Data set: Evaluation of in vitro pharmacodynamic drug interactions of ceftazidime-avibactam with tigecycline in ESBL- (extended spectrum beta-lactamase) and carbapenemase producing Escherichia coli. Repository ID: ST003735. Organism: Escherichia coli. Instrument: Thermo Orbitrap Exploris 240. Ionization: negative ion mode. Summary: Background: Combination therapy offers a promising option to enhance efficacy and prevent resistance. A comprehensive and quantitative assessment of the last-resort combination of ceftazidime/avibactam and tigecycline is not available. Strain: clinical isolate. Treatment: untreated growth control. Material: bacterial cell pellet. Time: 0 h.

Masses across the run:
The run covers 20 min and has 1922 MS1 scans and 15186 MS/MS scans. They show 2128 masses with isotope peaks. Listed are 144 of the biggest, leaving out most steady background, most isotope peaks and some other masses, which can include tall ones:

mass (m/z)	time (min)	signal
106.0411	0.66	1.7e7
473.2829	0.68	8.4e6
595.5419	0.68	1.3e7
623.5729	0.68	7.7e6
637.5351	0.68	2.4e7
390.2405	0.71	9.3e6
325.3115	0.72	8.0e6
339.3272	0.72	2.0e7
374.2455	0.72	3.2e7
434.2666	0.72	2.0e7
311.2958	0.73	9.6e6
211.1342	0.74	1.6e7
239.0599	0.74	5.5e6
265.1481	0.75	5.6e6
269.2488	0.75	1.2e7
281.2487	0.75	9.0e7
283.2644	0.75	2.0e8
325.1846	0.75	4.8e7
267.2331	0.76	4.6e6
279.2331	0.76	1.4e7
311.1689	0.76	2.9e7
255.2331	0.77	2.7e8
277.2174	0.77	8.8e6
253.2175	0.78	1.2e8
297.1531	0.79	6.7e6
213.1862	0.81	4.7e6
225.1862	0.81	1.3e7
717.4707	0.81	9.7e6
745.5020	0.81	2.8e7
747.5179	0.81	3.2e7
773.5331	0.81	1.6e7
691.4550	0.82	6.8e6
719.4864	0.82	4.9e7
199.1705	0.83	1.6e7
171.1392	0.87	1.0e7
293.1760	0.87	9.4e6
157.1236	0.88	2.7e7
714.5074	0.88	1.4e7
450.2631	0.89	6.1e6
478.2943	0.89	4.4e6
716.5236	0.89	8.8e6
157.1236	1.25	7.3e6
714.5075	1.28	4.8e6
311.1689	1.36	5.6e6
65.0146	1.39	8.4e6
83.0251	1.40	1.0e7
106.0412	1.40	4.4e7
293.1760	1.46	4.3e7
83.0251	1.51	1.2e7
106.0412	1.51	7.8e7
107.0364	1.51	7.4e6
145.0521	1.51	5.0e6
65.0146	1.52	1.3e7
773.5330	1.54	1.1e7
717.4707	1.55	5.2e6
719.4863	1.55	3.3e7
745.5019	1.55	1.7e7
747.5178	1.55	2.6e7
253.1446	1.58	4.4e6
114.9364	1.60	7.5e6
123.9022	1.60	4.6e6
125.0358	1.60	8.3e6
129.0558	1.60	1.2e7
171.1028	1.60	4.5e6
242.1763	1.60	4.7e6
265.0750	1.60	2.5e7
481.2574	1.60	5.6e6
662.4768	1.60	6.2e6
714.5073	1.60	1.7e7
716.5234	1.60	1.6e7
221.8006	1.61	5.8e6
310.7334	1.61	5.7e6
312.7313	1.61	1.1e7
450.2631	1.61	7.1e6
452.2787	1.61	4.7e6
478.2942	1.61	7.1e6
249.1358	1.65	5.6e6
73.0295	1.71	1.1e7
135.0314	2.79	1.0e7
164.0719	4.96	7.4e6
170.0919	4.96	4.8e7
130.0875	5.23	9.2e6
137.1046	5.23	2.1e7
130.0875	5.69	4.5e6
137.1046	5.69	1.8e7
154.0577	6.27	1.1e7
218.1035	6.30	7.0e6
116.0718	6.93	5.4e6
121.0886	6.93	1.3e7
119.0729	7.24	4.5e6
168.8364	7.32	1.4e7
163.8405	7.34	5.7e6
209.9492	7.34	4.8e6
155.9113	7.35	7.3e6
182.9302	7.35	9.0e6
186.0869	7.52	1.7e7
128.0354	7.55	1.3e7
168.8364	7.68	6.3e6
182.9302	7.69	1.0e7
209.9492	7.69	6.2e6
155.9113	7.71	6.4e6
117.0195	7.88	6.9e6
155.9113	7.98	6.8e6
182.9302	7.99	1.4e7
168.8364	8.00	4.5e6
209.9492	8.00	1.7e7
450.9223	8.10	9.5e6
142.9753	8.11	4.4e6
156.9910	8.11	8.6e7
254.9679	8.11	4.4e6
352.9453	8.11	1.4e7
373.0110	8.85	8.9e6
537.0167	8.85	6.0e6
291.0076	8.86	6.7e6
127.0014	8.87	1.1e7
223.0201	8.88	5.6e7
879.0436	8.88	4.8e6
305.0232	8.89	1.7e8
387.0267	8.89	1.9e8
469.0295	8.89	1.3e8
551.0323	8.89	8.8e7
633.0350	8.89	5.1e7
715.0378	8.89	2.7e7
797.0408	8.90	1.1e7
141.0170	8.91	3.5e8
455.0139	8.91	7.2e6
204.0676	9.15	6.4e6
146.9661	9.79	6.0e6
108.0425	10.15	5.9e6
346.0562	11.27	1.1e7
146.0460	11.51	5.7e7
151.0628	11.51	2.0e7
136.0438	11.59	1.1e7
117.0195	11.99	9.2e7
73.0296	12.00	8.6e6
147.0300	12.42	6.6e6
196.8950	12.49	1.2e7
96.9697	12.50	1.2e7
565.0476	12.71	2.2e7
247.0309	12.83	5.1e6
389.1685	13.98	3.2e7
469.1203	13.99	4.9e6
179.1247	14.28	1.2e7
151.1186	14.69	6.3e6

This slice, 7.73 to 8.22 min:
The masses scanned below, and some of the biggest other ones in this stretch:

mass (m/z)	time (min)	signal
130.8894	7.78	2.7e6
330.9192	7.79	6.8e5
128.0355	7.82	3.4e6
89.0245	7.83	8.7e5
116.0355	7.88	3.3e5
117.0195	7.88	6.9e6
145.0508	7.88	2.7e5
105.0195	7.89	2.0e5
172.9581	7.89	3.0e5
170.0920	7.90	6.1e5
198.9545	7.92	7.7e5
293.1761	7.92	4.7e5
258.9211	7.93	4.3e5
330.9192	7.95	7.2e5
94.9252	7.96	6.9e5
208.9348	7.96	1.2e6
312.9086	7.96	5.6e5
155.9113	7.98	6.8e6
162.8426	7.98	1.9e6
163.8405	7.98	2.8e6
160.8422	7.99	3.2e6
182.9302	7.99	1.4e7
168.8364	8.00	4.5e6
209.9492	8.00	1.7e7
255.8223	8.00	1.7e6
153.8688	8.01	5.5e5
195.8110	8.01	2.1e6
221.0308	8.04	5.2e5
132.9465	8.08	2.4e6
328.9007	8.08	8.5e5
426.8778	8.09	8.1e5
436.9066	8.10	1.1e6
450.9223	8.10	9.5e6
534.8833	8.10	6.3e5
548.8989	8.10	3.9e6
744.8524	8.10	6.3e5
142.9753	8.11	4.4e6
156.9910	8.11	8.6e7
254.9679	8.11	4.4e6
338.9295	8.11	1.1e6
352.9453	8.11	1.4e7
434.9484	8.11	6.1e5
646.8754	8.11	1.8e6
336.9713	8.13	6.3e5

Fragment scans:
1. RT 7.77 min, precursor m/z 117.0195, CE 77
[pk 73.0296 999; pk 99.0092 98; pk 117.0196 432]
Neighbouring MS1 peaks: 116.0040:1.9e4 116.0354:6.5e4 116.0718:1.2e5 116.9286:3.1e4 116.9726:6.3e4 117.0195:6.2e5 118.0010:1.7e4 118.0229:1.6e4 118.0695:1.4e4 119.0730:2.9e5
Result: Ion C4H5O4-, likely [M-H]- of C4H6O4; structure open.
Peak formulas, by exact mass: 73.0296 C3H5O2- (CO2 lost) | 99.0092 C4H3O3- (H2O lost) | 117.0196 precursor
Structure candidates for C4H6O4 [M-H]-, most likely first: Succinic acid, O=C(O)CCC(=O)O (36%) | not listed (64%)

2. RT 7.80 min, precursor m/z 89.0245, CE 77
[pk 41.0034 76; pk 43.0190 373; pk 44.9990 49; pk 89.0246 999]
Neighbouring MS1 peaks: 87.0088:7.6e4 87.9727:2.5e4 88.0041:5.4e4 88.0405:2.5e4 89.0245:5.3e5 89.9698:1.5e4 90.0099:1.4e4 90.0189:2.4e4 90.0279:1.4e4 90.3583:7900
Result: Composition C3H5O3-; not identified further.
Peak formulas, by exact mass: 41.0034 C2HO- (CH4O2 lost) | 43.0190 C2H3O- (CH2O2 lost) | 44.9990 CHO2- (C2H4O lost) | 89.0246 precursor

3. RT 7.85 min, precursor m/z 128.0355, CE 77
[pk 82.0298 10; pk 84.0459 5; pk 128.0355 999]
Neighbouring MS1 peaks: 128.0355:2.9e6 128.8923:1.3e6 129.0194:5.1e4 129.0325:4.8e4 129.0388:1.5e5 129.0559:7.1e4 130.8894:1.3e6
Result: Composition C5H6NO3-; not identified further.
Peak formulas, by exact mass: 82.0298 C4H4NO- (CH2O2 lost) | 84.0459 C4H6NO- (CO2 lost) | 128.0355 precursor

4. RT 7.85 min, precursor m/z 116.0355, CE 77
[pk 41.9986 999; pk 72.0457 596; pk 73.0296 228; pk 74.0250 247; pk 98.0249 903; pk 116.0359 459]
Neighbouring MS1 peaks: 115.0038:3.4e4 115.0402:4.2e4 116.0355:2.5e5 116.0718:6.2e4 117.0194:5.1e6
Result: Composition C4H6NO3-; not identified further.
Peak formulas, by exact mass: 41.9986 CNO- (C3H6O2 lost) | 72.0457 C3H6NO- (CO2 lost) | 73.0296 C3H5O2- (HNCO lost) | 74.0250 C2H4NO2- (C2H2O lost) | 98.0249 C4H4NO2- (H2O lost) | 116.0359 precursor

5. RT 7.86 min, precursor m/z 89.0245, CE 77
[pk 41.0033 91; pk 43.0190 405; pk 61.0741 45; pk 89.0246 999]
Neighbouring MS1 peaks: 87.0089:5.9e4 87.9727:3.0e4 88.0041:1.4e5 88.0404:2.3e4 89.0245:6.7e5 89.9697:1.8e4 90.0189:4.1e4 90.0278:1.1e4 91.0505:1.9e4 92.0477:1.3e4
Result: Composition C3H5O3-; not identified further.
Peak formulas, by exact mass: 41.0033 C2HO- (CH4O2 lost) | 43.0190 C2H3O- (CH2O2 lost) | 89.0246 precursor

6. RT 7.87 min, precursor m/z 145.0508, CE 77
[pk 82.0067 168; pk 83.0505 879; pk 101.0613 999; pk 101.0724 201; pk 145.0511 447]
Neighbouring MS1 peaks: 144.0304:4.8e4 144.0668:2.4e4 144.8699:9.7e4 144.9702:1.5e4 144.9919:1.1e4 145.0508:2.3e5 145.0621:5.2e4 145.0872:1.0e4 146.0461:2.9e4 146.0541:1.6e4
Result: Composition C6H9O4-; not identified further.
Peak formulas, by exact mass: 82.0067 C4H2O2-• | 83.0505 C5H7O- (CH2O3 lost) | 101.0613 C5H9O2- (CO2 lost) | 145.0511 precursor

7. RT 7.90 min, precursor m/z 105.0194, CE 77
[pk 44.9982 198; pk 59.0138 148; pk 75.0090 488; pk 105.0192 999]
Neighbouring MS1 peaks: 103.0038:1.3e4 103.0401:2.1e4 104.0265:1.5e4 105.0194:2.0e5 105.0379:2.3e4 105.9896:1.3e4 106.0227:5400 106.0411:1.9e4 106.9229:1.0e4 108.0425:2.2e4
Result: Composition C3H5O4-; not identified further. Class: Organooxygen compounds.
Peak formulas, by exact mass: 44.9982 CHO2- (C2H4O2 lost) | 59.0138 C2H3O2- (CH2O2 lost) | 75.0090 C2H3O3- (CH2O lost) | 105.0192 precursor

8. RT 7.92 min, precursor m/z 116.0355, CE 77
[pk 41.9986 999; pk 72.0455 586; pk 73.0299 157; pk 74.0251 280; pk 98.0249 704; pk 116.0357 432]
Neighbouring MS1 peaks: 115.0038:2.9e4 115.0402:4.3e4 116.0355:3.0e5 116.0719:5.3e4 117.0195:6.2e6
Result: Composition C4H6NO3-; not identified further.
Peak formulas, by exact mass: 41.9986 CNO- (C3H6O2 lost) | 72.0455 C3H6NO- (CO2 lost) | 73.0299 C3H5O2- (HNCO lost) | 74.0251 C2H4NO2- (C2H2O lost) | 98.0249 C4H4NO2- (H2O lost) | 116.0357 precursor

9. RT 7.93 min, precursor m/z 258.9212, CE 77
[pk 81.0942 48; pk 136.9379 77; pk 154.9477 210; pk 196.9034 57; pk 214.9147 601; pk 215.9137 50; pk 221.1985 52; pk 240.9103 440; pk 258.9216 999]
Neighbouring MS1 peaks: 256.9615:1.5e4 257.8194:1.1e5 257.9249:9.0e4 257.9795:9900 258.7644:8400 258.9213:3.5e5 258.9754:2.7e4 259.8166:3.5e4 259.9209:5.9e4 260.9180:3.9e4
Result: Likely inorganic or metal-containing ion.

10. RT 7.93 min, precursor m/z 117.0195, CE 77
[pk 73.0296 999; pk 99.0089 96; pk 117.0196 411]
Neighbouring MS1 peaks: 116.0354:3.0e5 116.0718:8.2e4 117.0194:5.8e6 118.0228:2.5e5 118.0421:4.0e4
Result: [M-H]- of C4H6O4; a weak lead is Succinic acid, O=C(O)CCC(=O)O or something close to it.
Peak formulas, by exact mass: 73.0296 C3H5O2- (CO2 lost) | 99.0089 C4H3O3- (H2O lost) | 117.0196 precursor
Structure candidates for C4H6O4 [M-H]-, most likely first: Succinic acid, O=C(O)CCC(=O)O (47%) | not listed (53%)

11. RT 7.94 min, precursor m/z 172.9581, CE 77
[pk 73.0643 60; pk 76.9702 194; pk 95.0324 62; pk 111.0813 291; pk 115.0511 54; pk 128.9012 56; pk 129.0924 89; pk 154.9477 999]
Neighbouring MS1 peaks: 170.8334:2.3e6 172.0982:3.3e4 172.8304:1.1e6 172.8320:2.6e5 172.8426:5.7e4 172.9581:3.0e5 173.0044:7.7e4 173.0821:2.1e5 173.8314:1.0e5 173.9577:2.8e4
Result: Likely inorganic or metal-containing ion. The spectrum may be mixed.

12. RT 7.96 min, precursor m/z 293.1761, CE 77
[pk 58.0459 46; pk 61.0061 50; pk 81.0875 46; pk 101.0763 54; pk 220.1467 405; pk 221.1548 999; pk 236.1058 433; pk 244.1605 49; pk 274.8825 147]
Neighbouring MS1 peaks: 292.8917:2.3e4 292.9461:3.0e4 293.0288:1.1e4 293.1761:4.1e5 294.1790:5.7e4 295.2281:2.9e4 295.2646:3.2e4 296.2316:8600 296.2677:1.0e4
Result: Ranked ion formulas (unconfirmed): C17H25O4- 0.88. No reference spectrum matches.

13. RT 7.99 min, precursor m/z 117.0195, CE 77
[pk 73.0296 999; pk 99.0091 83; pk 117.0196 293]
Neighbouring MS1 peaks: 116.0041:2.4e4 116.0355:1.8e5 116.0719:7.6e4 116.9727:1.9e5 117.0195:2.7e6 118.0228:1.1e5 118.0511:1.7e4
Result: [M-H]- of C4H6O4; a weak lead is Succinic acid, O=C(O)CCC(=O)O or something close to it.
Peak formulas, by exact mass: 73.0296 C3H5O2- (CO2 lost) | 99.0091 C4H3O3- (H2O lost) | 117.0196 precursor
Structure candidates for C4H6O4 [M-H]-, most likely first: Succinic acid, O=C(O)CCC(=O)O (47%) | not listed (53%)

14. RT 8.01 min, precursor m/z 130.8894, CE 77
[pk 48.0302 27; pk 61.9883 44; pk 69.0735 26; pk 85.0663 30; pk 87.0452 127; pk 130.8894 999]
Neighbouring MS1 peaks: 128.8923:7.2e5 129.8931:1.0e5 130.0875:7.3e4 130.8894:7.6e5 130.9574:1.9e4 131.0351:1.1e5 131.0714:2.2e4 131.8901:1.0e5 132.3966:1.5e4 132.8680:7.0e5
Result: No formula scored well. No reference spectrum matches.

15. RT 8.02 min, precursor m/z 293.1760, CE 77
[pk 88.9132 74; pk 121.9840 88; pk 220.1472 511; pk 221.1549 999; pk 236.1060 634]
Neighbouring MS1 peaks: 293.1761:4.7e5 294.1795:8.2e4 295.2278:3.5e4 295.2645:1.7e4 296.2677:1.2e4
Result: Ranked ion formulas (unconfirmed): C17H25O4- 0.90. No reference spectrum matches.

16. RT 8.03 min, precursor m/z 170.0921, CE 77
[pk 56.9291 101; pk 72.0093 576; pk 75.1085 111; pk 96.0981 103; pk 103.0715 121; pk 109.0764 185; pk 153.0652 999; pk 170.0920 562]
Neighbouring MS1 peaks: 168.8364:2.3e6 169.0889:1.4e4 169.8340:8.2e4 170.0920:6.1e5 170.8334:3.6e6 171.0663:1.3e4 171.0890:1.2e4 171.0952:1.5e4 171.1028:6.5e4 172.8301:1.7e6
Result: Losses from the precursor: NH3 to 153.0652. No formula scored well. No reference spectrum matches.

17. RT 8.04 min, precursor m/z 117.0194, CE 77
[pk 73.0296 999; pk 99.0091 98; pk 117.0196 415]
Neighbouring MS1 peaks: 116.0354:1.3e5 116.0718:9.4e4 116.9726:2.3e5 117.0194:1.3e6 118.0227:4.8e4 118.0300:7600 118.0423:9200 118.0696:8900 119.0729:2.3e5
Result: [M-H]- of C4H6O4; a weak lead is Succinic acid, O=C(O)CCC(=O)O or something close to it.
Peak formulas, by exact mass: 73.0296 C3H5O2- (CO2 lost) | 99.0091 C4H3O3- (H2O lost) | 117.0196 precursor
Structure candidates for C4H6O4 [M-H]-, most likely first: Succinic acid, O=C(O)CCC(=O)O (47%) | not listed (53%)

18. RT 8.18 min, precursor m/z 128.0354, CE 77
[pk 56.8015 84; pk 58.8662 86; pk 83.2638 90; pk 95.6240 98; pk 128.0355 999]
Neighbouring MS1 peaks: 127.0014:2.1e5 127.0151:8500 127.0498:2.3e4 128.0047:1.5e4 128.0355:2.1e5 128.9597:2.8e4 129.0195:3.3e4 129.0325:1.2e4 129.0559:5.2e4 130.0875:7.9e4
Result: Ion formula probably C5H6NO3-. This scan alone may not settle the call.

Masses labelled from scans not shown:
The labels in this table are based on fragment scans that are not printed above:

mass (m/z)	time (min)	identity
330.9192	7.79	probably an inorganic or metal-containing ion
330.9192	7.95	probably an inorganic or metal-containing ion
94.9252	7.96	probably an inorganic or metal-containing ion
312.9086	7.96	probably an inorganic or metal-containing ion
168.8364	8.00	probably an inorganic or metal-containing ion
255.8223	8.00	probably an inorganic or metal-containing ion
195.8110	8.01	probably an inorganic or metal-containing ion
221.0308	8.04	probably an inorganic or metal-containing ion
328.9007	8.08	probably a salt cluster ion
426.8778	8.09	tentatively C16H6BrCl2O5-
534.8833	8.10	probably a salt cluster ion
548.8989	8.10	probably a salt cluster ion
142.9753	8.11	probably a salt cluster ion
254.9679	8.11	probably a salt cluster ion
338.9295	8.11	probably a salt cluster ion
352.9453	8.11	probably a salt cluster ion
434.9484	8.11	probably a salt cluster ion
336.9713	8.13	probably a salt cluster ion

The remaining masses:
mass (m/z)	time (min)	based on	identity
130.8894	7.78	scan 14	unknown
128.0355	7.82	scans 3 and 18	C5H6NO3-
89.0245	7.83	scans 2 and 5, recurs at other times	C3H5O3- (perhaps background, or a peak's tail)
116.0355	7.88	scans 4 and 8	C4H6NO3-
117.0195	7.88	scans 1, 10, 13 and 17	tentatively Succinic acid or an isomer, C4H6O4 [M-H]-
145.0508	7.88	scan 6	C6H9O4-
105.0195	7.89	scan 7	C3H5O4-
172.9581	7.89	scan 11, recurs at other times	probably an inorganic or metal-containing ion (perhaps background, or a peak's tail)
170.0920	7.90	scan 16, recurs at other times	unknown (perhaps background, or a peak's tail)
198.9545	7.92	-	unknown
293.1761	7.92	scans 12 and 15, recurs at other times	unknown (perhaps background, or a peak's tail)
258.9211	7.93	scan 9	probably an inorganic or metal-containing ion
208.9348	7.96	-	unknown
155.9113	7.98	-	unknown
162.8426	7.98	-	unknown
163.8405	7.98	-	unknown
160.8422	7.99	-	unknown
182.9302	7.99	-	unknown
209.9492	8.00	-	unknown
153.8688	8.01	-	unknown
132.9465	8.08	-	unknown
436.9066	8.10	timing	probably [M+HCOO]- of the molecule that gives 426.8778 (tentatively C16H6BrClO5)
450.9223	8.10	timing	probably [M+CH3COO]- of the molecule that gives 426.8778 (tentatively C16H6BrClO5)
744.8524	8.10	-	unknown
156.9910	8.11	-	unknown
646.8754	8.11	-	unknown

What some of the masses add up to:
- At 8.09 min, 3 masses probably come from one molecule, C16H6BrClO5: 426.8778 [M+Cl]-, 436.9066 [M+HCOO]- and 450.9223 [M+CH3COO]-.